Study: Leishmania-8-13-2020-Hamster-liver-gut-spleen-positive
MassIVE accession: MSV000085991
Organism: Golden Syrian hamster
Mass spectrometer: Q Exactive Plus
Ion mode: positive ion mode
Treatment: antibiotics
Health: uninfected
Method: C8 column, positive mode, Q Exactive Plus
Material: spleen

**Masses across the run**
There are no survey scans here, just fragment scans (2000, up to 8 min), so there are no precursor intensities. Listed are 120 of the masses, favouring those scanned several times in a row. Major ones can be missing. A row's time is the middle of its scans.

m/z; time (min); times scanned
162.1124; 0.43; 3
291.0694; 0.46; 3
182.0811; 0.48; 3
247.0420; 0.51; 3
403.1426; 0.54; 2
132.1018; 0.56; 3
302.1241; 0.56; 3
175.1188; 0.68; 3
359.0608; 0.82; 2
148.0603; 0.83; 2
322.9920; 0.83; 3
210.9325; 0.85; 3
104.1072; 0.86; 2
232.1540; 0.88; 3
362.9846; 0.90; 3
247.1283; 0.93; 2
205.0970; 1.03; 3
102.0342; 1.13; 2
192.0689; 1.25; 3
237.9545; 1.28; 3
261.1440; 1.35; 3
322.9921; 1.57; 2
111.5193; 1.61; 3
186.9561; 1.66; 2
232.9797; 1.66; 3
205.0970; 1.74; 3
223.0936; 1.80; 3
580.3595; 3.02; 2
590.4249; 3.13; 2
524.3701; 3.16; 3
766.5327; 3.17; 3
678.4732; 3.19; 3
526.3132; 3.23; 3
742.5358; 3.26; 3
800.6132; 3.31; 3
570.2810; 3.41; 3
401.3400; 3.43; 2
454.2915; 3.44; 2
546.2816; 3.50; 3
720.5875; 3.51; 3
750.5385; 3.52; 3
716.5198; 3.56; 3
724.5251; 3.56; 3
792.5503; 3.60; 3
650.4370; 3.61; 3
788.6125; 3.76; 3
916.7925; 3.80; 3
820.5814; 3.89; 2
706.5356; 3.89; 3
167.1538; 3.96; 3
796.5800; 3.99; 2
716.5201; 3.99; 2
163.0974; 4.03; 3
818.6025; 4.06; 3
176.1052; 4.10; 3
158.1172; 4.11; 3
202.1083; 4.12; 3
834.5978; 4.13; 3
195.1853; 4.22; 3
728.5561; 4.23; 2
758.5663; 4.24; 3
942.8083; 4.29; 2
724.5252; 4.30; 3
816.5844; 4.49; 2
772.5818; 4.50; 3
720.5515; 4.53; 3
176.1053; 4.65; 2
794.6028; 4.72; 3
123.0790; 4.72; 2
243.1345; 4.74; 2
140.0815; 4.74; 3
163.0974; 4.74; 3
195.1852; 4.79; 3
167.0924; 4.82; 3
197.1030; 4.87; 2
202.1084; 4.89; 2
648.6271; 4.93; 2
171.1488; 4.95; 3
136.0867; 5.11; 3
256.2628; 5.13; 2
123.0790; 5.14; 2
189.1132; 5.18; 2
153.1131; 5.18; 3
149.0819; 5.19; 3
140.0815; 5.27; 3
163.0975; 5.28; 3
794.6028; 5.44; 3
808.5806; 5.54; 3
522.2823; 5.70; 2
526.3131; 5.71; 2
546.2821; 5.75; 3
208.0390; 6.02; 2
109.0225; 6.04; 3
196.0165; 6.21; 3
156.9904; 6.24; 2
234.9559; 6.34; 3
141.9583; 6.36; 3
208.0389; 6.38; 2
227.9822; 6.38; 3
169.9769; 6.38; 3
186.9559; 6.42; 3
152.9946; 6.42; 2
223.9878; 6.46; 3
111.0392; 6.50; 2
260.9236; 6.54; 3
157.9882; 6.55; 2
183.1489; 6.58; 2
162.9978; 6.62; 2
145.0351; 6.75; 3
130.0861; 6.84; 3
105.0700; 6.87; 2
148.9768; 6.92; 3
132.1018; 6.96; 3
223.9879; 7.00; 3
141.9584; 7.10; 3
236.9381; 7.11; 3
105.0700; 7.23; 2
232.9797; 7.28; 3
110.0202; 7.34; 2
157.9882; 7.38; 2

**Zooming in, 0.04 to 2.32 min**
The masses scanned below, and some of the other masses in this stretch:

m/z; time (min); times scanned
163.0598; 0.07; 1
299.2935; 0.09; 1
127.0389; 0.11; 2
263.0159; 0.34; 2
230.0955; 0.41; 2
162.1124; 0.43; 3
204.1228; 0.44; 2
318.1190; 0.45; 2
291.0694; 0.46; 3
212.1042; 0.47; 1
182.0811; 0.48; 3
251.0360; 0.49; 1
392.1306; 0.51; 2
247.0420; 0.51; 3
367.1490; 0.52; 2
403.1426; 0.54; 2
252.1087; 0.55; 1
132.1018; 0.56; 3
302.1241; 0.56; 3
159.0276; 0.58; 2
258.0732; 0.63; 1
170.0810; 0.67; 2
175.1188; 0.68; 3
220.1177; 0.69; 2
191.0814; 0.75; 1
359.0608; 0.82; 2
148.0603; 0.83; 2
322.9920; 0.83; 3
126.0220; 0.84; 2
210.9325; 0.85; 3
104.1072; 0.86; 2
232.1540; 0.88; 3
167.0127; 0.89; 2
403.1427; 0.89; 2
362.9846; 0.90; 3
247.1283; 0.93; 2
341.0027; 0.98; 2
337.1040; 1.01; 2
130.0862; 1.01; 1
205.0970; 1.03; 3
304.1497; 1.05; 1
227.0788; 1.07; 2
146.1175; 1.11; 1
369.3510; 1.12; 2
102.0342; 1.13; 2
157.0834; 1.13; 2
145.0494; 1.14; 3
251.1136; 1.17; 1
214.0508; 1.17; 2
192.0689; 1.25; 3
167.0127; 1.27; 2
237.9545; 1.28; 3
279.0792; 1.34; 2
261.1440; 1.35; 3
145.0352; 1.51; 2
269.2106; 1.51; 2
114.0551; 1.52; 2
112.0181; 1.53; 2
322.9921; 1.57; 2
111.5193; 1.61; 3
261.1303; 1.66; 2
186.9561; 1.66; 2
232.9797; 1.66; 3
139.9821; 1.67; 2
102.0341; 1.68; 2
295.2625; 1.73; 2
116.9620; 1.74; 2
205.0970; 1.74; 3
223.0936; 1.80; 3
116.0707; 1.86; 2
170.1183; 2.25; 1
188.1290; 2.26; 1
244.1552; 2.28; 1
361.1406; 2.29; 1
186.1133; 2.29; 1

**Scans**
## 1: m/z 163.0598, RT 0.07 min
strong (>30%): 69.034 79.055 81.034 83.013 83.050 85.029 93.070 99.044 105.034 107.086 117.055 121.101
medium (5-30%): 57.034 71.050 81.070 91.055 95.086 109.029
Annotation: The ion is C6H11O5+. Estimated probability 0.98.
Peak formulas, by exact mass: 57.034 = C3H5O+; 69.034 = C4H5O+ loss of C2H6O4; 71.050 = C4H7O+ loss of C2H4O4; 81.034 = C5H5O+; 83.013 = C4H3O2+; 83.050 = C5H7O+ loss of CH4O4; 85.029 = C4H5O2+ loss of C2H6O3; 99.044 = C5H7O2+ loss of CH2O2 + H2O; 109.029 = C6H5O2+ loss of 3 H2O; 117.055 = C5H9O3+ loss of CH2O2

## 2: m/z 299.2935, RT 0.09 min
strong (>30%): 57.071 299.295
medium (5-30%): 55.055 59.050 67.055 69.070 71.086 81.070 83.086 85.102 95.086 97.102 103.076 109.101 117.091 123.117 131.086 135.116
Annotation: Ion C19H39O2+, likely [M+H]+ of C19H38O2; structure open. Estimated probability 0.93. Class: Fatty Acyls.
Peak formulas, by exact mass: 55.055 = C4H7+; 57.071 = C4H9+; 59.050 = C3H7O+; 67.055 = C5H7+; 69.070 = C5H9+; 71.086 = C5H11+; 81.070 = C6H9+; 83.086 = C6H11+; 85.102 = C6H13+; 95.086 = C7H11+; 97.102 = C7H13+; 103.076 = C5H11O2+; 109.101 = C8H13+; 117.091 = C6H13O2+; 123.117 = C9H15+; 299.295 = C19H39O2+ precursor

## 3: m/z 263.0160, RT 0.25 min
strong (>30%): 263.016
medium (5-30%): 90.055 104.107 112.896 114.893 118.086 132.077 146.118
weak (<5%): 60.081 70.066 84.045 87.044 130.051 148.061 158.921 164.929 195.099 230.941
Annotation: Reads as inorganic or metal-containing ion. This scan alone may not settle the call. Estimated probability 0.78.

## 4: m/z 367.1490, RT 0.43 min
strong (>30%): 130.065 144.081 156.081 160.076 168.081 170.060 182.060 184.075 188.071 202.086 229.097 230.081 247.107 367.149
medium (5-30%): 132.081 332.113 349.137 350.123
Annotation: Formula C17H22N2O7, ion [M+H]+. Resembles 1-beta-D-Glucopyranosyl-L-tryptophan (NC(Cc1cn(C2OC(CO)C(O)C(O)C2O)c2ccccc12)C(=O)O) but not peak for peak; possibly an isomer.
Peak formulas, by exact mass: 130.065 = C9H8N+; 132.081 = C9H10N+; 144.081 = C10H10N+; 156.081 = C11H10N+; 160.076 = C10H10NO+; 168.081 = C12H10N+; 170.060 = C11H8NO+; 182.060 = C12H8NO+; 184.075 = C12H10NO+; 188.071 = C11H10NO2+; 202.086 = C12H12NO2+; 229.097 = C13H13N2O2+; 230.081 = C13H12NO3+; 332.113 = C17H18NO6+ loss of H2O + NH3; 367.149 = C17H23N2O7+ precursor

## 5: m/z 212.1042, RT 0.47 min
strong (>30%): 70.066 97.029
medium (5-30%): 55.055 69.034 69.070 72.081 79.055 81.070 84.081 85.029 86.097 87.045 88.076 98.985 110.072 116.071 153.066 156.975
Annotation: Tentative formulas, best first: C7H19NO4P+ 0.73. Assuming C7H19NO4P+: assigned ions: 98.985 H4O4P+, 88.076 C4H10NO+, 86.097 C5H12N+, 84.081 C5H10N+, 81.070 C6H9+, 79.055 C6H7+, 72.081 C4H10N+, 70.066 C4H8N+, 69.070 C5H9+, 69.034 C4H5O+, 55.055 C4H7+.

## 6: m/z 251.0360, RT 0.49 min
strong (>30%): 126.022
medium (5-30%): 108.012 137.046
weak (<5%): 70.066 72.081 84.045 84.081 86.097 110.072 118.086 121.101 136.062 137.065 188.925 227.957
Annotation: Likely Taurine, NCCS(=O)(=O)O (C2H7NO3S, [2M+H]+). This ion alone may not settle the call. Estimated probability 0.89.
Peak formulas, by exact mass: 108.012 = C2H6NO2S+; 126.022 = C2H8NO3S+

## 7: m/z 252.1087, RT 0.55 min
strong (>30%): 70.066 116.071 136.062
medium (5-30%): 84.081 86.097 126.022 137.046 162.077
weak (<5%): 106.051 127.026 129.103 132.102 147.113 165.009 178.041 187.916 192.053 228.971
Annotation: Ion C10H14N5O3+, likely [M+H]+ of C10H13N5O3; structure open. Estimated probability 0.93.
Peak formulas, by exact mass: 70.066 = C4H8N+; 84.081 = C5H10N+; 116.071 = C5H10NO2+; 136.062 = C5H6N5+; 137.046 = C5H5N4O+

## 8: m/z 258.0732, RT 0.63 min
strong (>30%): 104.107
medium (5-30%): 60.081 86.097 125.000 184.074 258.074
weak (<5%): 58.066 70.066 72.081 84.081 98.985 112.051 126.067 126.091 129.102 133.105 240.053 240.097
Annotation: Likely pantothenic acid, CC(C)(CO)C(O)C(=O)NCCC(=O)O (C9H17NO5, [M+K]+). This ion alone may not settle the call. Estimated probability 0.79.
Peak formulas, by exact mass: 60.081 = C3H10N+; 70.066 = C4H8N+; 86.097 = C5H12N+; 104.107 = C5H14NO+; 125.000 = C4H6KO2+; 258.074 = C9H17KNO5+ precursor

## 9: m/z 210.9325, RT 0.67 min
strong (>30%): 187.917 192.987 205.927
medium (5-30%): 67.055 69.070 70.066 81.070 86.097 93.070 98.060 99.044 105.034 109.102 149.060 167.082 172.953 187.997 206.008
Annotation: Unassigned.

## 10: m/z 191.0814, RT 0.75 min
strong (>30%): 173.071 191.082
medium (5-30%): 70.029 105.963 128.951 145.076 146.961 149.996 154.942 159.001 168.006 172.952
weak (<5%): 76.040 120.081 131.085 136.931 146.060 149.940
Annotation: The ion is C10H11N2O2+. Estimated probability 0.94.
Peak formulas, by exact mass: 70.029 = C3H4NO+; 76.040 = C2H6NO2+; 120.081 = C8H10N+ loss of C2HNO2; 145.076 = C9H9N2+ loss of CH2O2; 146.060 = C9H8NO+ loss of CH3NO; 173.071 = C10H9N2O+ loss of H2O; 191.082 = C10H11N2O2+ precursor

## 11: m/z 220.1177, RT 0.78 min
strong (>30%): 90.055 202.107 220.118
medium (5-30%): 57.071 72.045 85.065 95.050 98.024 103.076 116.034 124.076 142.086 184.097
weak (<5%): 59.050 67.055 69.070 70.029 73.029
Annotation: Comes out with scan 8, and the two masses fit one molecule, C9H17NO5, as [M+K]+ there and [M+H]+ here. Putatively pantothenic acid (C9H17NO5, [M+H]+): C(C)(C)(CO)C(O)C(=O)NCCC(=O)O.
Peak formulas, by exact mass: 57.071 = C4H9+; 59.050 = C3H7O+; 67.055 = C5H7+; 69.070 = C5H9+; 70.029 = C3H4NO+; 72.045 = C3H6NO+; 73.029 = C3H5O2+; 85.065 = C5H9O+; 90.055 = C3H8NO2+; 95.050 = C6H7O+; 98.024 = C4H4NO2+; 103.076 = C5H11O2+; 116.034 = C4H6NO3+; 124.076 = C7H10NO+; 142.086 = C7H12NO2+ loss of C2H6O3; 184.097 = C9H14NO3+ loss of 2 H2O; 202.107 = C9H16NO4+ loss of H2O; 220.118 = C9H18NO5+ precursor

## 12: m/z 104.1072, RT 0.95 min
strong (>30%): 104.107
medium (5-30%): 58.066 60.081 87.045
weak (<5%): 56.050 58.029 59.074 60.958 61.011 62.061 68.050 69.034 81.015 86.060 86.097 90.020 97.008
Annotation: The ion is C5H14NO+. Estimated probability 0.98.
Peak formulas, by exact mass: 56.050 = C3H6N+; 58.066 = C3H8N+ loss of C2H6O; 60.081 = C3H10N+ loss of C2H4O; 62.061 = C2H8NO+ loss of C3H6; 104.107 = C5H14NO+ precursor

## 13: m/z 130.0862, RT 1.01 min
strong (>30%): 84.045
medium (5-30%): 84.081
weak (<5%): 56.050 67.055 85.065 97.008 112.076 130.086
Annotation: The ion is C6H12NO2+. Estimated probability 1.00.
Peak formulas, by exact mass: 84.045 = C4H6NO+ loss of C2H6O; 84.081 = C5H10N+ loss of CH2O2; 130.086 = C6H12NO2+ precursor

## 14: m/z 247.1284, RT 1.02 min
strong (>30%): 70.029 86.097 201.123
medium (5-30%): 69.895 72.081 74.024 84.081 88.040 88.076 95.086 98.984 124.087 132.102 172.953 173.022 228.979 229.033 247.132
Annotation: Ion C10H19N2O5+, likely [M+H]+ of C10H18N2O5; structure open. Estimated probability 0.94.
Ranked candidates for C10H18N2O5 [M+H]+: beta-Aspartylleucine, CC(C)CC(NC(=O)CC(N)C(=O)O)C(=O)O (0.43); Asp-Ile, CCC(C)C(NC(=O)C(N)CC(=O)O)C(=O)O (0.03); something else (0.54)
Peak formulas, by exact mass: 70.029 = C3H4NO+; 72.081 = C4H10N+; 74.024 = C2H4NO2+; 84.081 = C5H10N+; 86.097 = C5H12N+; 88.040 = C3H6NO2+; 88.076 = C4H10NO+; 95.086 = C7H11+; 132.102 = C6H14NO2+; 201.123 = C9H17N2O3+ loss of CH2O2; 247.132 = C10H19N2O5+ precursor

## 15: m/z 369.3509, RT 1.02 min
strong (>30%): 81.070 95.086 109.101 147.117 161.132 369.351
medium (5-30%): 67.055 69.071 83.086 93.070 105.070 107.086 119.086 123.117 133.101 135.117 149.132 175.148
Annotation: The ion is best explained as C27H45+.
Peak formulas, by exact mass: 67.055 = C5H7+; 69.071 = C5H9+; 81.070 = C6H9+; 83.086 = C6H11+; 93.070 = C7H9+; 95.086 = C7H11+; 105.070 = C8H9+; 107.086 = C8H11+; 109.101 = C8H13+; 119.086 = C9H11+; 123.117 = C9H15+; 133.101 = C10H13+; 135.117 = C10H15+; 147.117 = C11H15+; 149.132 = C11H17+; 161.132 = C12H17+; 175.148 = C13H19+; 369.351 = C27H45+ precursor

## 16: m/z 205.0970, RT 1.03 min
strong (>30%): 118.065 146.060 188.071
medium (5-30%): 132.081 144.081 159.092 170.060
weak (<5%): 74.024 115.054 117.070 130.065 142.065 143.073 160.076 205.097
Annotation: [M+H]+, C11H12N2O2, NC(Cc1c[nH]c2ccccc12)C(=O)O, Tryptophan [level 2] The spectrum does not separate it from O=C(O)CNCc1c[nH]c2ccccc12.
Peak formulas, by exact mass: 74.024 = C2H4NO2+; 115.054 = C9H7+ loss of C2H6N2O2; 117.070 = C9H9+ loss of C2H4N2O2; 118.065 = C8H8N+ loss of C3H5NO2; 130.065 = C9H8N+ loss of C2H5NO2; 132.081 = C9H10N+ loss of C2H3NO2; 142.065 = C10H8N+ loss of CH5NO2; 144.081 = C10H10N+ loss of CH3NO2; 146.060 = C9H8NO+ loss of C2H5NO; 159.092 = C10H11N2+ loss of CH2O2; 160.076 = C10H10NO+ loss of CH3NO; 170.060 = C11H8NO+ loss of H2O + NH3; 188.071 = C11H10NO2+ loss of NH3; 205.097 = C11H13N2O2+ precursor

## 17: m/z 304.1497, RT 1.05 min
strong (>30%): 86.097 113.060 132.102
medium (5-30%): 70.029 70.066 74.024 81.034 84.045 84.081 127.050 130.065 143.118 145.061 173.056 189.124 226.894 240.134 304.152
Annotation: Ion C12H22N3O6+, likely [M+H]+ of C12H21N3O6; structure open. Estimated probability 0.95.
Ranked candidates for C12H21N3O6 [M+H]+: Asp-Gly-Leu, CC(C)CC(NC(=O)CNC(=O)C(N)CC(=O)O)C(=O)O (0.16); Asp-Gly-Ile, CCC(C)C(NC(=O)CNC(=O)C(N)CC(=O)O)C(=O)O (0.13); something else (0.71)
Peak formulas, by exact mass: 70.029 = C3H4NO+; 70.066 = C4H8N+; 74.024 = C2H4NO2+; 81.034 = C5H5O+; 84.045 = C4H6NO+; 84.081 = C5H10N+; 86.097 = C5H12N+; 113.060 = C6H9O2+; 127.050 = C5H7N2O2+; 130.065 = C9H8N+; 132.102 = C6H14NO2+; 143.118 = C7H15N2O+; 145.061 = C5H9N2O3+; 173.056 = C6H9N2O4+; 189.124 = C8H17N2O3+; 240.134 = C11H18N3O3+ loss of CH2O2 + H2O; 304.152 = C12H22N3O6+ precursor

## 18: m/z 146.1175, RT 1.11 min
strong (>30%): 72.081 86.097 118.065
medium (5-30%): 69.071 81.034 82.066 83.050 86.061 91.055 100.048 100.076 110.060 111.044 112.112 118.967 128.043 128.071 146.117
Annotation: The ion is C7H16NO2+. Estimated probability 1.00.
Peak formulas, by exact mass: 69.071 = C5H9+ loss of C2H7NO2; 72.081 = C4H10N+ loss of C3H6O2; 82.066 = C5H8N+; 83.050 = C5H7O+; 86.061 = C4H8NO+ loss of C3H8O; 86.097 = C5H12N+ loss of C2H4O2; 100.076 = C5H10NO+ loss of C2H6O; 146.117 = C7H16NO2+ precursor

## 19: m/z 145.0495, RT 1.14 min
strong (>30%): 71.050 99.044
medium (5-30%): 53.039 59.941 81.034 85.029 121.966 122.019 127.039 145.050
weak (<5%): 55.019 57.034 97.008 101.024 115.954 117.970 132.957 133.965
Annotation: The ion is C6H9O4+. Estimated probability 1.00.
Peak formulas, by exact mass: 53.039 = C4H5+ loss of C2H4O4; 55.019 = C3H3O+ loss of C3H6O3; 57.034 = C3H5O+ loss of C3H4O3; 71.050 = C4H7O+ loss of C2H2O3; 81.034 = C5H5O+ loss of CH2O2 + H2O; 85.029 = C4H5O2+ loss of C2H4O2; 99.044 = C5H7O2+ loss of CH2O2; 127.039 = C6H7O3+ loss of H2O; 145.050 = C6H9O4+ precursor

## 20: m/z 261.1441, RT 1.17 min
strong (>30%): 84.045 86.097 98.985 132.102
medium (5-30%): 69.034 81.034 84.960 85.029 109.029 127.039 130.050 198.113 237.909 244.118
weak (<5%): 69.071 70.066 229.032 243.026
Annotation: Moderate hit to gamma-Glutamylleucine, CC(C)CC(N=C(O)CCC(N)C(=O)O)C(=O)O; C11H20N2O5 as [M+H]+. The formula is firmer than the structure.
Peak formulas, by exact mass: 84.045 = C4H6NO+; 86.097 = C5H12N+; 130.050 = C5H8NO3+; 132.102 = C6H14NO2+; 198.113 = C10H16NO3+ loss of CH5NO2; 244.118 = C11H18NO5+ loss of NH3

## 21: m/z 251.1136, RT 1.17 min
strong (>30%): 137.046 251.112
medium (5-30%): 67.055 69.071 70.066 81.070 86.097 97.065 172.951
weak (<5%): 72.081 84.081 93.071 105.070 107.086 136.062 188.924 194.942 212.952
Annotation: Tentative composition C11H15N4O3+. This scan alone may not settle the call. Estimated probability 0.74.
Peak formulas, by exact mass: 67.055 = C5H7+; 69.071 = C5H9+; 70.066 = C4H8N+; 72.081 = C4H10N+; 81.070 = C6H9+; 84.081 = C5H10N+; 86.097 = C5H12N+; 97.065 = C6H9O+; 137.046 = C5H5N4O+; 251.112 = C11H15N4O3+ precursor

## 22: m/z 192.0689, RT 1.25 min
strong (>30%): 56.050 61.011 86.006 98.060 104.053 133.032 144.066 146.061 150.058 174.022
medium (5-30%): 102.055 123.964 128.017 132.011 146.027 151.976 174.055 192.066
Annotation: Neutral formula C7H13NO3S ([M+H]+); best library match N-acetyl-dl-methionine, SMILES CSCCC(NC(C)=O)C(=O)O.
Peak formulas, by exact mass: 56.050 = C3H6N+; 61.011 = C2H5S+; 86.006 = C3H4NS+; 98.060 = C5H8NO+ loss of C2H6O2S; 102.055 = C4H8NO2+ loss of C3H6OS; 104.053 = C4H10NS+ loss of C3H4O3; 128.017 = C5H6NOS+; 132.011 = C4H6NO2S+ loss of C3H8O; 133.032 = C5H9O2S+ loss of C2H5NO; 144.066 = C6H10NO3+ loss of CH4S; 146.027 = C5H8NO2S+ loss of C2H6O; 150.058 = C5H12NO2S+ loss of C2H2O

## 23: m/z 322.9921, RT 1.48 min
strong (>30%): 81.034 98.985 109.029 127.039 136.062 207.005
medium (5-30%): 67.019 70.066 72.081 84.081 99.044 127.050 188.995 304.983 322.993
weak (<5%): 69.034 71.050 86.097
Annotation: The ion is C6H13O11P2+. Estimated probability 1.00.
Peak formulas, by exact mass: 67.019 = C4H3O+; 69.034 = C4H5O+; 71.050 = C4H7O+; 81.034 = C5H5O+; 98.985 = H4O4P+; 99.044 = C5H7O2+; 109.029 = C6H5O2+; 127.039 = C6H7O3+; 304.983 = C6H11O10P2+ loss of H2O; 322.993 = C6H13O11P2+ precursor

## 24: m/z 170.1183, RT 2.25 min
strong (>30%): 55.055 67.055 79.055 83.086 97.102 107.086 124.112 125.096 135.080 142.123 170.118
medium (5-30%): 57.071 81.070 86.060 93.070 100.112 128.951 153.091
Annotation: The ion is C9H16NO2+. Estimated probability 1.00.
Peak formulas, by exact mass: 55.055 = C4H7+; 57.071 = C4H9+; 67.055 = C5H7+; 79.055 = C6H7+ loss of C3H9NO2; 81.070 = C6H9+ loss of C3H7NO2; 83.086 = C6H11+ loss of C3H5NO2; 86.060 = C4H8NO+ loss of C5H8O; 93.070 = C7H9+ loss of C2H7NO2; 97.102 = C7H13+ loss of C2H3NO2; 100.112 = C6H14N+ loss of C3H2O2; 107.086 = C8H11+ loss of CH5NO2; 124.112 = C8H14N+ loss of CH2O2; 125.096 = C8H13O+ loss of CH3NO; 135.080 = C9H11O+ loss of H2O + NH3; 142.123 = C8H16NO+ loss of CO; 153.091 = C9H13O2+ loss of NH3; 170.118 = C9H16NO2+ precursor

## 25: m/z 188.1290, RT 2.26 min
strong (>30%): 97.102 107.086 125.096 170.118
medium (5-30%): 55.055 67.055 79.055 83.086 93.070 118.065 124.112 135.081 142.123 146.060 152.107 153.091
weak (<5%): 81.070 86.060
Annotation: Ion C9H18NO3+, likely [M+H]+ of C9H17NO3; structure open. Estimated probability 0.89.
Ranked candidates for C9H17NO3 [M+H]+: 8-amino-7-oxononanoic acid, CC(N)C(=O)CCCCCC(=O)O (0.06); 9-amino-9-oxononanoic acid, NC(=O)CCCCCCCC(=O)O (0.06); something else (0.88)
Peak formulas, by exact mass: 55.055 = C4H7+; 67.055 = C5H7+; 79.055 = C6H7+; 81.070 = C6H9+; 83.086 = C6H11+; 86.060 = C4H8NO+; 93.070 = C7H9+; 97.102 = C7H13+ loss of C2H5NO3; 107.086 = C8H11+; 118.065 = C8H8N+; 124.112 = C8H14N+ loss of CH2O2 + H2O; 125.096 = C8H13O+ loss of CH5NO2; 135.081 = C9H11O+ loss of 2 H2O + NH3; 142.123 = C8H16NO+ loss of CH2O2; 152.107 = C9H14NO+ loss of 2 H2O; 153.091 = C9H13O2+ loss of H2O + NH3; 170.118 = C9H16NO2+ loss of H2O

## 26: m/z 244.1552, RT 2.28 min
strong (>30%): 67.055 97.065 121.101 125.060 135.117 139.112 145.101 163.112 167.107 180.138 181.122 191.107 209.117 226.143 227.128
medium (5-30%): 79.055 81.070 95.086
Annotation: Small ions: 135.117 C10H15+, 121.101 C9H13+, 97.065 C6H9O+, 95.086 C7H11+, 81.070 C6H9+, 79.055 C6H7+, 67.055 C5H7+.

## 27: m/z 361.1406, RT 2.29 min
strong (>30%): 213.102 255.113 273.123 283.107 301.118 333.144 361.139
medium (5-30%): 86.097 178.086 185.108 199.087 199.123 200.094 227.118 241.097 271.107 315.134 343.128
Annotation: Ion C18H21N2O6+, likely [M+H]+ of C18H20N2O6; structure open. Estimated probability 0.94.
Ranked candidates for C18H20N2O6 [M+H]+: CC1=C(CCC(=O)O)C(=Cc2[nH]c(C=O)c(C)c2CCC(=O)O)NC1=O (in silico) (0.09); Cc1c(-c2[nH]c(C=O)c(CCC(=O)O)c2C)[nH]c(C=O)c1CCC(=O)O (in silico) (0.03); Cc1c(C=O)[nH]c(-c2[nH]c(C=O)c(C)c2CCC(=O)O)c1CCC(=O)O (in silico) (0.03); something else (0.85)
Peak formulas, by exact mass: 86.097 = C5H12N+; 178.086 = C10H12NO2+; 185.108 = C12H13N2+; 199.087 = C12H11N2O+; 199.123 = C13H15N2+; 200.094 = C12H12N2O+•; 213.102 = C13H13N2O+; 227.118 = C14H15N2O+; 241.097 = C14H13N2O2+; 255.113 = C15H15N2O2+; 271.107 = C15H15N2O3+ loss of C3H6O3; 273.123 = C15H17N2O3+ loss of C3H4O3; 283.107 = C16H15N2O3+ loss of C2H6O3; 301.118 = C16H17N2O4+ loss of C2H4O2; 315.134 = C17H19N2O4+ loss of CH2O2; 333.144 = C17H21N2O5+ loss of CO; 343.128 = C18H19N2O5+ loss of H2O; 361.139 = C18H21N2O6+ precursor

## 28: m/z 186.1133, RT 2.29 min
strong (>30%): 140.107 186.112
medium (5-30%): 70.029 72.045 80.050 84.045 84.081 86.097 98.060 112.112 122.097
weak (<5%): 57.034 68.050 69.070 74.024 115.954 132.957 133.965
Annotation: The ion is C9H16NO3+. Estimated probability 1.00.
Peak formulas, by exact mass: 69.070 = C5H9+; 70.029 = C3H4NO+; 72.045 = C3H6NO+; 80.050 = C5H6N+; 84.045 = C4H6NO+; 84.081 = C5H10N+; 86.097 = C5H12N+; 98.060 = C5H8NO+ loss of C4H8O2; 112.112 = C7H14N+ loss of C2H2O3; 122.097 = C8H12N+ loss of CH2O2 + H2O; 140.107 = C8H14NO+ loss of CH2O2; 186.112 = C9H16NO3+ precursor

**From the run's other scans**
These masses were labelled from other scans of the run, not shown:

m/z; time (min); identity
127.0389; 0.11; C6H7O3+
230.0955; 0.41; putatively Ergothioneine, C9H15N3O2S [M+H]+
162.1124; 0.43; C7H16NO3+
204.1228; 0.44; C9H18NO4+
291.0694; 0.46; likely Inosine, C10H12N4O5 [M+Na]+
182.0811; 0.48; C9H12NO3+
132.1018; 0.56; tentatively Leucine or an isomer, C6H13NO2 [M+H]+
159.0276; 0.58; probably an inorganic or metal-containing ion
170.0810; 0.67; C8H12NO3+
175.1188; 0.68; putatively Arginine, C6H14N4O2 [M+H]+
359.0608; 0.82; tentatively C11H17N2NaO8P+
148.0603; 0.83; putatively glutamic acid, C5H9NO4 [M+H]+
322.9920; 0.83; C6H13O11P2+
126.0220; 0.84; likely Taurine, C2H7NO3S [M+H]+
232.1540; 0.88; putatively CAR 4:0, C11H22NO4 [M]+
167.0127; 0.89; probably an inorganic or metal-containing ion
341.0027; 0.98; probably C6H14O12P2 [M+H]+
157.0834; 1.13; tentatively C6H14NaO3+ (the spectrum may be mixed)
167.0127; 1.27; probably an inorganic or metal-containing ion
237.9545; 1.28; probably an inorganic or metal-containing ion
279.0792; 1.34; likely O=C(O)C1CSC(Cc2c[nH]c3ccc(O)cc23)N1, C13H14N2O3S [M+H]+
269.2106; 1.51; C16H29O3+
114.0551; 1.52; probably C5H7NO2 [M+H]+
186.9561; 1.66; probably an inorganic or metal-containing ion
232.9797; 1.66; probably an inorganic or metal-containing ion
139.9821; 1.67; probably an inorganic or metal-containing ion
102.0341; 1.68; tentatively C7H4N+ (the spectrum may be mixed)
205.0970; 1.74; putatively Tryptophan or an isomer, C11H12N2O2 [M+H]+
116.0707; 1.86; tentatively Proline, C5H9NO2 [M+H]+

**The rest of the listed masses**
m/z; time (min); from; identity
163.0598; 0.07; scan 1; C6H11O5+
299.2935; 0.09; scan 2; probably C19H38O2 [M+H]+
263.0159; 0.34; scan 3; probably an inorganic or metal-containing ion
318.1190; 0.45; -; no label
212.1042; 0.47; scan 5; no label
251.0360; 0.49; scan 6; likely Taurine, C2H7NO3S [2M+H]+
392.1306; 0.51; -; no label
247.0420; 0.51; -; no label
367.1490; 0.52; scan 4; tentatively 1-beta-D-Glucopyranosyl-L-tryptophan or an isomer, C17H22N2O7 [M+H]+
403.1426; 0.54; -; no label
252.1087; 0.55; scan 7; probably C10H13N5O3 [M+H]+
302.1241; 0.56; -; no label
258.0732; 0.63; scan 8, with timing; probably [M+K]+ of the molecule that gives 220.1177 (putatively pantothenic acid)
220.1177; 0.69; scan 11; putatively pantothenic acid, C9H17NO5 [M+H]+
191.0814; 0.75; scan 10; C10H11N2O2+
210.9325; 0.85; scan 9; no label
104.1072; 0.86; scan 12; C5H14NO+
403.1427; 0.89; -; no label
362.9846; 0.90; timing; probably [M+Na]+ of the molecule that gives 341.0027 (C6H14O12P2)
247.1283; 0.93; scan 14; probably C10H18N2O5 [M+H]+
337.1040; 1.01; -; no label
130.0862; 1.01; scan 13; C6H12NO2+
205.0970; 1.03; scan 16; putatively Tryptophan or an isomer, C11H12N2O2 [M+H]+
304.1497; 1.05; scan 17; probably C12H21N3O6 [M+H]+
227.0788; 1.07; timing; probably [M+Na]+ of the molecule that gives 205.0970 (putatively Tryptophan or an isomer)
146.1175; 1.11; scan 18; C7H16NO2+
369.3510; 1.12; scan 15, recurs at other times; C27H45+ (perhaps background, or a peak's tail)
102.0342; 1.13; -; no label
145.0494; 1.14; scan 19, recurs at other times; C6H9O4+ (perhaps background, or a peak's tail)
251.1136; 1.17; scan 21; tentatively C11H15N4O3+
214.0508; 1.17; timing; probably [M+Na]+ of the molecule that gives 192.0689 (putatively N-acetyl-dl-methionine)
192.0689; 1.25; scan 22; putatively N-acetyl-dl-methionine, C7H13NO3S [M+H]+
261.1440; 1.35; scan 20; tentatively gamma-Glutamylleucine or an isomer, C11H20N2O5 [M+H]+
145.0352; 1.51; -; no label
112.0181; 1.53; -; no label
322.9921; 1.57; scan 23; C6H13O11P2+
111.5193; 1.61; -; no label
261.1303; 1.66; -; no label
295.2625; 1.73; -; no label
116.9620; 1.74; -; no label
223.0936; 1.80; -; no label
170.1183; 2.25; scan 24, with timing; probably [M+H-H2O]+ of the molecule that gives 188.1290 (C9H17NO3)
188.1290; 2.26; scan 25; probably C9H17NO3 [M+H]+
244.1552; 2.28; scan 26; no label
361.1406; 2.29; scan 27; probably C18H20N2O6 [M+H]+
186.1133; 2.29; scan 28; C9H16NO3+

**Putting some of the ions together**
- At 0.69 min, 2 masses probably come from one molecule, putatively pantothenic acid (C9H17NO5): 220.1177 [M+H]+ and 258.0732 [M+K]+.
- At 0.98 min, 2 masses probably come from one molecule, C6H14O12P2: 341.0027 [M+H]+ and 362.9846 [M+Na]+.
- At 1.03 min, 2 masses probably come from one molecule, putatively Tryptophan or an isomer (C11H12N2O2): 205.0970 [M+H]+ and 227.0788 [M+Na]+.
- At 1.25 min, 2 masses probably come from one molecule, putatively N-acetyl-dl-methionine (C7H13NO3S): 192.0689 [M+H]+ and 214.0508 [M+Na]+.
- At 2.26 min, 2 masses probably come from one molecule, C9H17NO3: 188.1290 [M+H]+ and 170.1183 [M+H-H2O]+.